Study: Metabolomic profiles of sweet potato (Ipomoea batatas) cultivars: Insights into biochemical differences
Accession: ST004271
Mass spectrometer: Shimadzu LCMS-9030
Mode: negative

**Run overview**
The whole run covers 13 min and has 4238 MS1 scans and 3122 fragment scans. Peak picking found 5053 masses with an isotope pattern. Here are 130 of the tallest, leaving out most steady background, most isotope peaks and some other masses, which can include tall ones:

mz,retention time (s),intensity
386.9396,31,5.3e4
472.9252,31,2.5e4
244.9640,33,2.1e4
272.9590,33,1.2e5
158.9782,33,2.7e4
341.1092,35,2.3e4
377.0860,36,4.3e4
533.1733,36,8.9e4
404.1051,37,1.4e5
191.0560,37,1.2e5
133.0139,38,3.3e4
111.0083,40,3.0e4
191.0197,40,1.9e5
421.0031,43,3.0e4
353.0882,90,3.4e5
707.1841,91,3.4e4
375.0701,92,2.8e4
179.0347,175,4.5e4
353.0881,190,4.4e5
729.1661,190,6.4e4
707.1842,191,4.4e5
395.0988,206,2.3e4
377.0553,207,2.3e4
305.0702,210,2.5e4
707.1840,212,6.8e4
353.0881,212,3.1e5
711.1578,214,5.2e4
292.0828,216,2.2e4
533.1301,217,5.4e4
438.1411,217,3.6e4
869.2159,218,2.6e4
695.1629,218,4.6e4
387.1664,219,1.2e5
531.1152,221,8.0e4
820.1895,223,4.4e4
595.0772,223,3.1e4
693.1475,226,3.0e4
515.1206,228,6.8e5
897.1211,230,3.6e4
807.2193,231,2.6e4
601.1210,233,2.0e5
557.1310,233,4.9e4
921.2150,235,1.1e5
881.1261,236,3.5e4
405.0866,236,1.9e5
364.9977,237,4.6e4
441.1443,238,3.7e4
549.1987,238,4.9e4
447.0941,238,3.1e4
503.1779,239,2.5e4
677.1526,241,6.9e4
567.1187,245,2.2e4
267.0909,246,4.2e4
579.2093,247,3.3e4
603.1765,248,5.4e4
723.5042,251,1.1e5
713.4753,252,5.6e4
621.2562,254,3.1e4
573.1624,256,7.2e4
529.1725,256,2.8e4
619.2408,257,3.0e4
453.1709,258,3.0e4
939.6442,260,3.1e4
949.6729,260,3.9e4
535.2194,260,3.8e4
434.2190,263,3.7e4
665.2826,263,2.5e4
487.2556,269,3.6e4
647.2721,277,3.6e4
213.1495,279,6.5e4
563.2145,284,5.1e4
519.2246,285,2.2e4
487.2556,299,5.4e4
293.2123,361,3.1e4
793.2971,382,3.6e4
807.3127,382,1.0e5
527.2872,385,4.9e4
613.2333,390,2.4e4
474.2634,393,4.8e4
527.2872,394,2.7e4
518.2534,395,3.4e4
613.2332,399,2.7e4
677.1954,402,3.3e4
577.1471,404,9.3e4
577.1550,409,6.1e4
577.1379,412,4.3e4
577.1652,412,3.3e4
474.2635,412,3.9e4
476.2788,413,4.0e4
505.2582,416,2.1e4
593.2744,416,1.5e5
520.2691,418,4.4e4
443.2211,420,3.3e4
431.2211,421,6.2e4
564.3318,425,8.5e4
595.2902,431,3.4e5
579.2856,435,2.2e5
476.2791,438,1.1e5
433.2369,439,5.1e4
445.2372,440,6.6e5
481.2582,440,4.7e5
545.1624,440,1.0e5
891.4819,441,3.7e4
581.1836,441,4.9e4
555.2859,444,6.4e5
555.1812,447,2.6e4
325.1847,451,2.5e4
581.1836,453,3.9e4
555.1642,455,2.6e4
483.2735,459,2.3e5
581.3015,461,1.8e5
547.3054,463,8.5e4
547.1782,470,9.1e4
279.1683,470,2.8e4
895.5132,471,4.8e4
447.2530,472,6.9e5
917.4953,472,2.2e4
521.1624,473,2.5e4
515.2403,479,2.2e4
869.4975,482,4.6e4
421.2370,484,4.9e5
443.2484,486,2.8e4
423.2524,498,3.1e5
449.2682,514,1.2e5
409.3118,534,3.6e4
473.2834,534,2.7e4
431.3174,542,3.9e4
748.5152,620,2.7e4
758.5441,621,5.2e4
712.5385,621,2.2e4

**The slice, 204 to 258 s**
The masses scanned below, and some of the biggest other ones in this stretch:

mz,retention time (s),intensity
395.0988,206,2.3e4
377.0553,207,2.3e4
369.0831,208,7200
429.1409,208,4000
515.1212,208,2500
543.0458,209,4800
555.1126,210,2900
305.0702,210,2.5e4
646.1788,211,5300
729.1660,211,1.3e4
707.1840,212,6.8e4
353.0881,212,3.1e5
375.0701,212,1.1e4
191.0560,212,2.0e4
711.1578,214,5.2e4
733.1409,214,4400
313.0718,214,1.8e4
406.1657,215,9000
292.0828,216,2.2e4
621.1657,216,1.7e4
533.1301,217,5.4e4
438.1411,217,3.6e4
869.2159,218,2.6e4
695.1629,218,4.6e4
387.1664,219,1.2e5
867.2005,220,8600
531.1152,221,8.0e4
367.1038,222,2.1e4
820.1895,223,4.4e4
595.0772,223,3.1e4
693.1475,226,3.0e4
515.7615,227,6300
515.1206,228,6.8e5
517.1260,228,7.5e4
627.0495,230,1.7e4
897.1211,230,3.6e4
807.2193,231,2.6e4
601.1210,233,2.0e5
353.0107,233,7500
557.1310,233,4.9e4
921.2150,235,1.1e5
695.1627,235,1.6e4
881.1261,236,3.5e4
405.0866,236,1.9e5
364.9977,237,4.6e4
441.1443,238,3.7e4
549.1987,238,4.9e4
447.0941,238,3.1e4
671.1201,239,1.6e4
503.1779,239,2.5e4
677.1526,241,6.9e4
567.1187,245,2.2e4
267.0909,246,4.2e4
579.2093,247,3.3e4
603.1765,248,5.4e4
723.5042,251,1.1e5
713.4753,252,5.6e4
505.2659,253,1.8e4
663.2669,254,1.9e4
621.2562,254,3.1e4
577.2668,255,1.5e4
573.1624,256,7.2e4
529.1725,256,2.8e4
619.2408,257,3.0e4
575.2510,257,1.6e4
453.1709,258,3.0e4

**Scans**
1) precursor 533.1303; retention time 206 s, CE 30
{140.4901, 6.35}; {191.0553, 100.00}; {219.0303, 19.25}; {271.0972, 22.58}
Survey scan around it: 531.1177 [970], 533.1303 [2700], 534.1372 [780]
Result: Ion formula probably C25H25O13-.
Peaks:
m/z 271.0972 C16H15O4-
m/z 219.0303 C11H7O5-
m/z 191.0553 C7H11O6-

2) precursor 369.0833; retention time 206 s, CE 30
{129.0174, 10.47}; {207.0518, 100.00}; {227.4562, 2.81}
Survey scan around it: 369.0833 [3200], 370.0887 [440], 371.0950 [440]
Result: C16H17O10-; most likely C16H18O10 as [M-H]-. No structure assigned.
Possible structures for C16H18O10 [M-H]- (probability):
O=C(C=Cc1ccc(O)c(O)c1)OC1CC(O)(C(=O)O)C(O)C(O)C1O 0.12
O=C(C=Cc1ccc(O)c(O)c1)OC1C(O)C(O)CC(O)(C(=O)O)C1O (in silico) 0.06
none of these 0.82
Peaks:
m/z 207.0518 C7H11O7- (C9H6O3 lost)

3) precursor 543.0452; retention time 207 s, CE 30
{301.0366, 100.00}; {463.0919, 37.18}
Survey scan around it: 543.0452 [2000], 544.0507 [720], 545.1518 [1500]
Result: C21H19O15S-; most likely C21H20O15S as [M-H]-. No structure assigned.

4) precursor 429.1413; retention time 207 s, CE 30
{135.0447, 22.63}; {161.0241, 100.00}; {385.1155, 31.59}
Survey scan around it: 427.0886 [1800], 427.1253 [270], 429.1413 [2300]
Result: Ion formula probably C19H25O11-.
Peaks:
m/z 385.1155 C17H21O10- (C2H4O lost)
m/z 161.0241 C9H5O3-
m/z 135.0447 C8H7O2-

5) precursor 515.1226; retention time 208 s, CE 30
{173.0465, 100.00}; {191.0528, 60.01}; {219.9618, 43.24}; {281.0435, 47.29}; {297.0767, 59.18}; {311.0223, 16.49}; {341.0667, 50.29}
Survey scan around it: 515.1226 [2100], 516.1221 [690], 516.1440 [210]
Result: Ion formula C25H23O12-; adduct and structure open. A better scan would help confirm this.

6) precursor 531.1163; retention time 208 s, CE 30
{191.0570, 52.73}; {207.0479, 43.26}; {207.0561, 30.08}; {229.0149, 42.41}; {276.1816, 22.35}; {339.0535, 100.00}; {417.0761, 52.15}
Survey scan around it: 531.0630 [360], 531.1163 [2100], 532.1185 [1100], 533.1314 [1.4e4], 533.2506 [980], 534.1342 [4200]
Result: Ion formula probably C25H23O13-. A better scan would help confirm this.

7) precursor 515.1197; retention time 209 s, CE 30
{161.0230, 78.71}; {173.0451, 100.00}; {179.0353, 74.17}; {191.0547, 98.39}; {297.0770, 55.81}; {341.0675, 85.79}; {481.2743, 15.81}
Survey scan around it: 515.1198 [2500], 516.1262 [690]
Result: Likely Isochlorogenic acid A, O=C(C=Cc1ccc(O)c(O)c1)OC1CC(O)(C(=O)O)CC(OC(=O)C=Cc2ccc(O)c(O)c2)C1O or a close isomer (C25H24O12, [M-H]-).
Peaks:
m/z 341.0675 C18H13O7- (C7H10O5 lost)
m/z 297.0770 C17H13O5-
m/z 191.0547 C7H11O6-
m/z 179.0353 C9H7O4-
m/z 173.0451 C7H9O5-

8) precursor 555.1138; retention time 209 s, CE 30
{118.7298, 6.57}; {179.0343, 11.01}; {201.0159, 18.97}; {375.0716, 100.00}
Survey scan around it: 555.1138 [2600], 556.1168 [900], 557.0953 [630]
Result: C25H24NaO13-; most likely C25H26O13 as [M+Na-2H]-. No structure assigned. Another ion of the same compound would help confirm this.
Peaks:
m/z 375.0716 C18H15O9- (C7H9NaO4 lost)
m/z 201.0159 C9H6NaO4-
m/z 179.0343 C9H7O4-

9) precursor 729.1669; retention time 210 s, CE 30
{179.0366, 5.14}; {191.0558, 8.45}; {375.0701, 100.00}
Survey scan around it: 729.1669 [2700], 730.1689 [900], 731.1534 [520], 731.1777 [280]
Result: Ion formula C32H34NaO18-; adduct and structure open. Another ion of the same compound would help confirm this.
Peaks:
m/z 191.0558 C7H11O6-

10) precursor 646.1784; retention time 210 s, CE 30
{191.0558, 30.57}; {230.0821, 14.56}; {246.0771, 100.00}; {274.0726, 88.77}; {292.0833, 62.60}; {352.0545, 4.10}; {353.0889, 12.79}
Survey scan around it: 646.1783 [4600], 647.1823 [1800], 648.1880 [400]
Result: Tentative formulas, best first: C30H32NO15- 0.80. If right, neutral C30H33NO15, [M-H]-. If C30H32NO15-: fragments: 353.0889 C16H17O9-, 292.0833 C14H14NO6-, 274.0726 C14H12NO5-, 246.0771 C13H12NO4-, 230.0821 C13H12NO3-, 191.0558 C7H11O6-.

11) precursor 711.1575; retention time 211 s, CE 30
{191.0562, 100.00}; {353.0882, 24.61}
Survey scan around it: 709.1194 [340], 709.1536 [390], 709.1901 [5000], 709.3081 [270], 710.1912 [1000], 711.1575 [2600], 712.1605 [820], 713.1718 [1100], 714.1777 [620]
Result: C34H31O17-; most likely C34H32O17 as [M-H]-. No structure assigned.
Peaks:
m/z 353.0882 C16H17O9-
m/z 191.0562 C7H11O6-

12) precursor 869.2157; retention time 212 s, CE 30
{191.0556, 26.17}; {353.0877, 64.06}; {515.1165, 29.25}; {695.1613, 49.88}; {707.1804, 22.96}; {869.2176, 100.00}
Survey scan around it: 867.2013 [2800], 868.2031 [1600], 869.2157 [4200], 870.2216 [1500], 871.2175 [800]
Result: Ion formula probably C41H41O21-. A better scan would help confirm this.
Peaks:
m/z 869.2176 precursor
m/z 707.1804 C32H35O18- (C9H6O3 lost)
m/z 695.1613 C34H31O16- (C7H10O5 lost)
m/z 515.1165 C25H23O12-
m/z 353.0877 C16H17O9-
m/z 191.0556 C7H11O6-

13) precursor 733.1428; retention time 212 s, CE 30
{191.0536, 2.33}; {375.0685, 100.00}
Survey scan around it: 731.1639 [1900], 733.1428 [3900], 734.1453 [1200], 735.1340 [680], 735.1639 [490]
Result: Comes out with scan 11, and together they fit one molecule, C34H32O17, as [M-H]- there and [M+Na-2H]- here. From this scan alone: Ion formula probably C36H29O17-. Another ion of the same compound would help confirm this.

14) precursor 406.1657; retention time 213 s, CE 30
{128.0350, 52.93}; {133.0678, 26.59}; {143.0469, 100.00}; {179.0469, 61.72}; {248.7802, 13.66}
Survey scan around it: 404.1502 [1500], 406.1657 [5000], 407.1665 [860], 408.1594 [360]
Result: [M-H]- of C16H29N3O7S; a weak lead is CCCCCC(O)SCC(NC(=O)CCC(N)C(=O)O)C(=O)NCC(=O)O or something close to it.
Peaks:
m/z 179.0469 C8H7N2O3-
m/z 143.0469 C5H7N2O3-
m/z 128.0350 C5H6NO3-

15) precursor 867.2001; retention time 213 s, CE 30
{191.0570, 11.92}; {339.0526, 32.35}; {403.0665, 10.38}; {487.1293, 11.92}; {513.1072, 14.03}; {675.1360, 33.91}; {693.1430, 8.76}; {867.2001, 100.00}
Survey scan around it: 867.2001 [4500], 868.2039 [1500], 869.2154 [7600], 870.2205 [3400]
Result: Ion formula probably C41H39O21-.
Peaks:
m/z 867.2001 precursor
m/z 693.1430 C34H29O16- (C7H10O5 lost)
m/z 675.1360 C34H27O15- (C7H12O6 lost)
m/z 513.1072 C18H25O17-
m/z 487.1293 C17H27O16-
m/z 403.0665 C19H15O10-

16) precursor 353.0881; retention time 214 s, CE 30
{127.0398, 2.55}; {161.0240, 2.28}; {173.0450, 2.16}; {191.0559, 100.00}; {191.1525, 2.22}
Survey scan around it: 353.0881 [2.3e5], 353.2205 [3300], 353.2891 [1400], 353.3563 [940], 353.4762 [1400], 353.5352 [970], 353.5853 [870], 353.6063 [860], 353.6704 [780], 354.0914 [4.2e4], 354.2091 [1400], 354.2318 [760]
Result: Chlorogenic Acid, C16H18O9, [M-H]-, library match (level 2). SMILES O=C(C=Cc1ccc(O)c(O)c1)OC1CC(O)(C(=O)O)CC(O)C1O.
Peaks:
m/z 191.0559 C7H11O6- quinate
m/z 173.0450 C7H9O5- from *C1CC(O)(C(=O)O)CC(O)C1O
m/z 161.0240 C9H5O3- from *C(=O)C=Cc1ccc(O)c(O)c1
m/z 127.0398 C6H7O3-

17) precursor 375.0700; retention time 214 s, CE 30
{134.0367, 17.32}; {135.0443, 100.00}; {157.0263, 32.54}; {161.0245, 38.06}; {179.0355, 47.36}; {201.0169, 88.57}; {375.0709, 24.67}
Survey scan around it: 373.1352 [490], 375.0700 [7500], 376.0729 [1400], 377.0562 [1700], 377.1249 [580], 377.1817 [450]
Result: Appears at about the same time as scan 16, and the two masses fit one molecule, C16H18O9, as [M-H]- there and [M+Na-2H]- here. Likely Chlorogenic Acid, O=C(C=Cc1ccc(O)c(O)c1)OC1CC(O)(C(=O)O)CC(O)C1O (C16H18O9, [M+Na-2H]-). Class: Cinnamic acids and derivatives. Another ion of the same compound would help confirm this.
Peaks:
m/z 375.0709 precursor
m/z 201.0169 C9H6NaO4- (C7H10O5 lost)
m/z 179.0355 C9H7O4- caffeate
m/z 161.0245 C9H5O3- from *C(=O)C=Cc1ccc(O)c(O)c1
m/z 157.0263 C8H6NaO2-
m/z 135.0443 C8H7O2- from *C=Cc1ccc(O)c(O)c1
m/z 134.0367 C8H6O2-•

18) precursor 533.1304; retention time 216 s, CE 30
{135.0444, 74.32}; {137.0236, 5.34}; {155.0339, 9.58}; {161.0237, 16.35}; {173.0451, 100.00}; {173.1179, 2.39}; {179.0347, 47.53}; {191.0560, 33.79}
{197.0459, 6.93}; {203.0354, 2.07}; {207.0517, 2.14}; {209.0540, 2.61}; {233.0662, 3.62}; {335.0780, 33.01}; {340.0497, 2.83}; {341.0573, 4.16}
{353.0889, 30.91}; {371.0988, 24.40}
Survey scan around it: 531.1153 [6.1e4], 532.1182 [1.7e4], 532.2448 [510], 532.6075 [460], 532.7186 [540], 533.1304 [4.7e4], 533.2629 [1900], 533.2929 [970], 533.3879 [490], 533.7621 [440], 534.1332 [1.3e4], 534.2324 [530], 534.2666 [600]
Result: Ion formula C25H25O13-; adduct and structure open.
Peaks:
m/z 371.0988 C16H19O10- (C9H6O3 lost)
m/z 353.0889 C16H17O9- (C9H8O4 lost)
m/z 335.0780 C16H15O8- (C9H10O5 lost)
m/z 197.0459 C9H9O5-
m/z 191.0560 C7H11O6-
m/z 179.0347 C9H7O4-
m/z 173.0451 C7H9O5-
m/z 161.0237 C9H5O3-
m/z 155.0339 C7H7O4-
m/z 137.0236 C7H5O3-
m/z 135.0444 C8H7O2-

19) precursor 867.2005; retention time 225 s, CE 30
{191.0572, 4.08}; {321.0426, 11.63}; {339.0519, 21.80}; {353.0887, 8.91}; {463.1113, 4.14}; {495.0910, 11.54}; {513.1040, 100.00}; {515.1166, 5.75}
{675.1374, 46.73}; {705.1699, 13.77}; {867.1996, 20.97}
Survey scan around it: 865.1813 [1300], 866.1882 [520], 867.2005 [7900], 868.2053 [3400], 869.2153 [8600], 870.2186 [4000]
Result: Ion formula probably C41H39O21-.
Peaks:
m/z 867.1996 precursor
m/z 705.1699 C32H33O18- (C9H6O3 lost)
m/z 515.1166 C25H23O12-
m/z 513.1040 C25H21O12-
m/z 495.0910 C25H19O11-
m/z 353.0887 C16H17O9-
m/z 339.0519 C18H11O7-

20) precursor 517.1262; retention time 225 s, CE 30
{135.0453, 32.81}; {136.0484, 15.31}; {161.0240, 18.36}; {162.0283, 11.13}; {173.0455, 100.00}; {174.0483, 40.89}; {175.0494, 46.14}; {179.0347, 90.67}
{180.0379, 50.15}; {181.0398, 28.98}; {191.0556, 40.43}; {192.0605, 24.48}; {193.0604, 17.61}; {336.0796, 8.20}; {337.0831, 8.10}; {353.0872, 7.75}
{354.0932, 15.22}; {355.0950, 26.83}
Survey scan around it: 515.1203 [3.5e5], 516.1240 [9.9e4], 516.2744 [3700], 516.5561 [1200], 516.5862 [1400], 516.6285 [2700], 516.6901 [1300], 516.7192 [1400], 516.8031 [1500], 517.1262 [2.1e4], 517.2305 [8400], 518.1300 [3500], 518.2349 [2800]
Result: [M-H]- of C25H24O12: Isochlorogenic acid A, O=C(C=Cc1ccc(O)c(O)c1)OC1CC(O)(C(=O)O)CC(OC(=O)C=Cc2ccc(O)c(O)c2)C1O, or an isomer much like it. What was isolated is the M+2 isotope of that ion.

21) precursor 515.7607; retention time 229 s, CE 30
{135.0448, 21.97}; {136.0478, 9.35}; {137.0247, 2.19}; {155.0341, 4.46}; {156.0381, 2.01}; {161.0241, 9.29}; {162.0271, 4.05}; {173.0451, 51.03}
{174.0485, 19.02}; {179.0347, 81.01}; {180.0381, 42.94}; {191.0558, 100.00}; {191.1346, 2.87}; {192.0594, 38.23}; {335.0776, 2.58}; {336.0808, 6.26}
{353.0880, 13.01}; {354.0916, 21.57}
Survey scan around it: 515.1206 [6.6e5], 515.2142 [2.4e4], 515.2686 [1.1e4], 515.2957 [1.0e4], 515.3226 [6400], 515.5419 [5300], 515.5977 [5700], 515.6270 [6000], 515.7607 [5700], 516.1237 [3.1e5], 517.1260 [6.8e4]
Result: Likely multiply charged ion. Another ion of the same compound would help confirm this. The spectrum may be mixed.

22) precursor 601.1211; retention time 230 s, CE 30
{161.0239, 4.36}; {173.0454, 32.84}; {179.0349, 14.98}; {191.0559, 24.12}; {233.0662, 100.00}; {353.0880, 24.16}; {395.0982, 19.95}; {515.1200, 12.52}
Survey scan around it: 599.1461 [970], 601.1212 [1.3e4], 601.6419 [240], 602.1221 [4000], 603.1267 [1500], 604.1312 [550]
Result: C28H25O15-; most likely C28H26O15 as [M-H]-. No structure assigned.
Possible structures for C28H26O15 [M-H]- (probability):
O=C(O)CC(=O)OC1C(OC(=O)C=Cc2ccc(O)c(O)c2)CC(O)(C(=O)O)CC1OC(=O)C=Cc1ccc(O)c(O)c1 0.19
O=C(O)CC(=O)OC1CC(O)(C(=O)O)CC(OC(=O)C=Cc2ccc(O)c(O)c2)C1OC(=O)C=Cc1ccc(O)c(O)c1 0.10
O=C(O)CC(=O)OC1CC(OC(=O)C=Cc2ccc(O)c(O)c2)(C(=O)O)CC(OC(=O)C=Cc2ccc(O)c(O)c2)C1O 0.10
O=C(O)CC(=O)OC1C(O)CC(OC(=O)C=Cc2ccc(O)c(O)c2)(C(=O)O)CC1OC(=O)C=Cc1ccc(O)c(O)c1 0.07
COC(=O)C(=O)OC1(C(=O)O)CC(OC(=O)C=Cc2ccc(O)c(O)c2)C(O)C(OC(=O)C=Cc2ccc(O)c(O)c2)C1 0.06
none of these 0.48
Peaks:
m/z 515.1200 C25H23O12- (C3H2O3 lost)
m/z 395.0982 C18H19O10-
m/z 353.0880 C16H17O9-
m/z 233.0662 C9H13O7-
m/z 191.0559 C7H11O6-
m/z 179.0349 C9H7O4-
m/z 173.0454 C7H9O5-
m/z 161.0239 C9H5O3-

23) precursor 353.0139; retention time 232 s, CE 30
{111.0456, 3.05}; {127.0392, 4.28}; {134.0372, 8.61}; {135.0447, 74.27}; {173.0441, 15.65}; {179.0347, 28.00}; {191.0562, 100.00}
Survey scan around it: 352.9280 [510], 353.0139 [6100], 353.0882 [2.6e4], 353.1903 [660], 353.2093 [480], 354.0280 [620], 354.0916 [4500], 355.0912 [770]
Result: Tentative formulas, best first: C8H10N4O10P- 0.30. The spectrum may be mixed.

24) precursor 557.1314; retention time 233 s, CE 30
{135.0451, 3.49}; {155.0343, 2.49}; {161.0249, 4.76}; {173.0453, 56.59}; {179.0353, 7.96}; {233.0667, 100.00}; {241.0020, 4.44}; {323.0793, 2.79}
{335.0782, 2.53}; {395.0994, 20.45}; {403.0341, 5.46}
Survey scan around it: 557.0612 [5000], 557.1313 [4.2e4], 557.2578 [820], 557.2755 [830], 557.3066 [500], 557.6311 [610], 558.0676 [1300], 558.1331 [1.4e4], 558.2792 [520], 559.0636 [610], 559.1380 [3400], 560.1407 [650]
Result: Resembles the [M-H]- spectrum of 3,4-di-O-caffeoylquinic acid (O=C(C=Cc1ccc(O)c(O)c1)OC1CC(O)(C(=O)O)CC(O)C1OC(=O)C=Cc1ccc(O)c(O)c1, m/z 515.1195); the precursor differs by +C2H2O. That gives C27H26O13 ([M-H]-). The formula is firmer than the structure.
Peaks:
m/z 395.0994 C18H19O10- (C9H6O3 lost)
m/z 335.0782 C16H15O8-
m/z 233.0667 C9H13O7-
m/z 179.0353 C9H7O4-
m/z 173.0453 C7H9O5-
m/z 161.0249 C9H5O3-
m/z 155.0343 C7H7O4-
m/z 135.0451 C8H7O2-

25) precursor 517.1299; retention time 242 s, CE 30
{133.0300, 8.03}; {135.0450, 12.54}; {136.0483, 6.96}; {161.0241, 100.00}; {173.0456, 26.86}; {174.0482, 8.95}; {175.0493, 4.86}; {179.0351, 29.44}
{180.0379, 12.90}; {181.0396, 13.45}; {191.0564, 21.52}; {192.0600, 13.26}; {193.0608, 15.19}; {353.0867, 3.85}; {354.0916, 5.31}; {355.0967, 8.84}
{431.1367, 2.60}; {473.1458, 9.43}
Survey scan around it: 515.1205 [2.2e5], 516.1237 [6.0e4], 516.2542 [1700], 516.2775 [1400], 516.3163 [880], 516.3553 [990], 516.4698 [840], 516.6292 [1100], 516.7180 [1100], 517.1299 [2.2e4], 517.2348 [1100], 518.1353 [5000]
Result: [M-H]- of C25H24O12; a weak lead is Isochlorogenic acid A, O=C(C=Cc1ccc(O)c(O)c1)OC1CC(O)(C(=O)O)CC(OC(=O)C=Cc2ccc(O)c(O)c2)C1O or something close to it. What was isolated is the M+2 isotope of that ion.

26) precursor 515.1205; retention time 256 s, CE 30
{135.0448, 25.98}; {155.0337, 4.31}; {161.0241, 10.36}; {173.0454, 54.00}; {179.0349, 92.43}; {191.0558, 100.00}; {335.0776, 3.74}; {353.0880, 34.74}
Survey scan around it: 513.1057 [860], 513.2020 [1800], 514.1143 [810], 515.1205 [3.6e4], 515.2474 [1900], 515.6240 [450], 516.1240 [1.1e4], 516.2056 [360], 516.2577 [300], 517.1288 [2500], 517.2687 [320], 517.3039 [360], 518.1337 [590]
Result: Likely 3,4-di-O-caffeoylquinic acid, O=C(C=Cc1ccc(O)c(O)c1)OC1CC(O)(C(=O)O)CC(O)C1OC(=O)C=Cc1ccc(O)c(O)c1 (C25H24O12, [M-H]-). Class: Organooxygen compounds.
Possible structures for C25H24O12 [M-H]- (probability):
3,4-di-O-caffeoylquinic acid, O=C(C=Cc1ccc(O)c(O)c1)OC1CC(O)(C(=O)O)CC(O)C1OC(=O)C=Cc1ccc(O)c(O)c1 0.70
Isochlorogenic acid A, O=C(C=Cc1ccc(O)c(O)c1)OC1CC(O)(C(=O)O)CC(OC(=O)C=Cc2ccc(O)c(O)c2)C1O 0.05
none of these 0.25
Peaks:
m/z 353.0880 C16H17O9- (C9H6O3 lost)
m/z 191.0558 C7H11O6- quinate
m/z 179.0349 C9H7O4- caffeate
m/z 173.0454 C7H9O5-
m/z 161.0241 C9H5O3- from *C(=O)C=Cc1ccc(O)c(O)c1
m/z 135.0448 C8H7O2- from *C=Cc1ccc(O)c(O)c1

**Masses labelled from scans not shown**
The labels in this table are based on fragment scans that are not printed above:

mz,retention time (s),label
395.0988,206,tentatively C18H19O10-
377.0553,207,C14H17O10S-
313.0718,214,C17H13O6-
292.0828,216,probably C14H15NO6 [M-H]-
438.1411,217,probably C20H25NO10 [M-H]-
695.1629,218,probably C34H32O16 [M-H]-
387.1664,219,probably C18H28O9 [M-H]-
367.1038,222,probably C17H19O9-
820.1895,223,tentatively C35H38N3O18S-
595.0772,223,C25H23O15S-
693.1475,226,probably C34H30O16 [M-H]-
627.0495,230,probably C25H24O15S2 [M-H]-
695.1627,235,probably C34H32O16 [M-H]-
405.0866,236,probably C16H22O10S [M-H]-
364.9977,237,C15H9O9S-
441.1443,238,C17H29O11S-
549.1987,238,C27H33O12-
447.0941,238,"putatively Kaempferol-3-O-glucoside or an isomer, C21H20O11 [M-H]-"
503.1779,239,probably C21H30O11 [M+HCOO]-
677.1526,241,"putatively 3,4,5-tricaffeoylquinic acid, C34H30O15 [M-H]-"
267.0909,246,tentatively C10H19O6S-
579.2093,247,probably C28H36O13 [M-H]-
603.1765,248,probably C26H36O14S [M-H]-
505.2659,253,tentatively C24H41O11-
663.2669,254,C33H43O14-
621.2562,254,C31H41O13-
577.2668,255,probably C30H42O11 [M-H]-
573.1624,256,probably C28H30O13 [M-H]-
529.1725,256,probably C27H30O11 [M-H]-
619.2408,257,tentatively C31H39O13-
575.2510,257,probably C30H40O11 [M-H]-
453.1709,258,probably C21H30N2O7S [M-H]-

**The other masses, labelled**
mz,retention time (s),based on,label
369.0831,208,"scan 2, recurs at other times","probably C16H18O10 [M-H]- (perhaps background, or a peak's tail)"
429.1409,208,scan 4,tentatively C19H25O11-
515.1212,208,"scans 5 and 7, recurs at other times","likely Isochlorogenic acid A or an isomer, C25H24O12 [M-H]- (perhaps background, or a peak's tail)"
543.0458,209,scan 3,probably C21H20O15S [M-H]-
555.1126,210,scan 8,probably C25H26O13 [M+Na-2H]-
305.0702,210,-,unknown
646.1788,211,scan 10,unknown
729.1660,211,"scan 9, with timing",probably [2M+Na-2H]- of the molecule that gives 353.0881 (putatively Chlorogenic Acid)
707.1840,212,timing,probably [2M-H]- of the molecule that gives 353.0881 (putatively Chlorogenic Acid)
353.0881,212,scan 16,"putatively Chlorogenic Acid, C16H18O9 [M-H]-"
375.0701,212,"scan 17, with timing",probably [M+Na-2H]- of the molecule that gives 353.0881 (putatively Chlorogenic Acid)
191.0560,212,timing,probably an in-source fragment of the molecule that gives 353.0881 (putatively Chlorogenic Acid)
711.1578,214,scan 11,probably C34H32O17 [M-H]-
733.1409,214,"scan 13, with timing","tentatively C36H29O17-, though it may just be [M+Na-2H]- of the molecule that gives 711.1578 (C34H32O17)"
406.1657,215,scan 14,"tentatively CCCCCC(O)SCC(NC(=O)CCC(N)C(=O)O)C(=O)NCC(=O)O or an isomer, C16H29N3O7S [M-H]-"
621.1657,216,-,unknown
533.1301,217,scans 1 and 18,tentatively C25H25O13-
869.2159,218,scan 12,tentatively C41H41O21-
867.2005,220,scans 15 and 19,tentatively C41H39O21-
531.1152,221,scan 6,tentatively C25H23O13-
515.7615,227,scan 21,probably a multiply charged ion
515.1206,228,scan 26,"likely 3,4-di-O-caffeoylquinic acid, C25H24O12 [M-H]-"
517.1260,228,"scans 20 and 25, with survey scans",probably an isotope peak of 515.1206
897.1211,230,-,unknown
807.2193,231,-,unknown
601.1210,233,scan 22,probably C28H26O15 [M-H]-
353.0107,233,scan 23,unknown
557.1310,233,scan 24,probably C27H26O13 [M-H]-
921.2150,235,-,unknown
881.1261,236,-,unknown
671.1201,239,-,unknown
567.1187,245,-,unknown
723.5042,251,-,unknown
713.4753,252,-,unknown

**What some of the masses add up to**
- At 212 s, 5 masses probably come from one molecule, putatively Chlorogenic Acid (C16H18O9): 353.0881 [M-H]-, 375.0701 [M+Na-2H]-, 707.1840 [2M-H]-, 729.1660 [2M+Na-2H]- and 191.0560 fragment.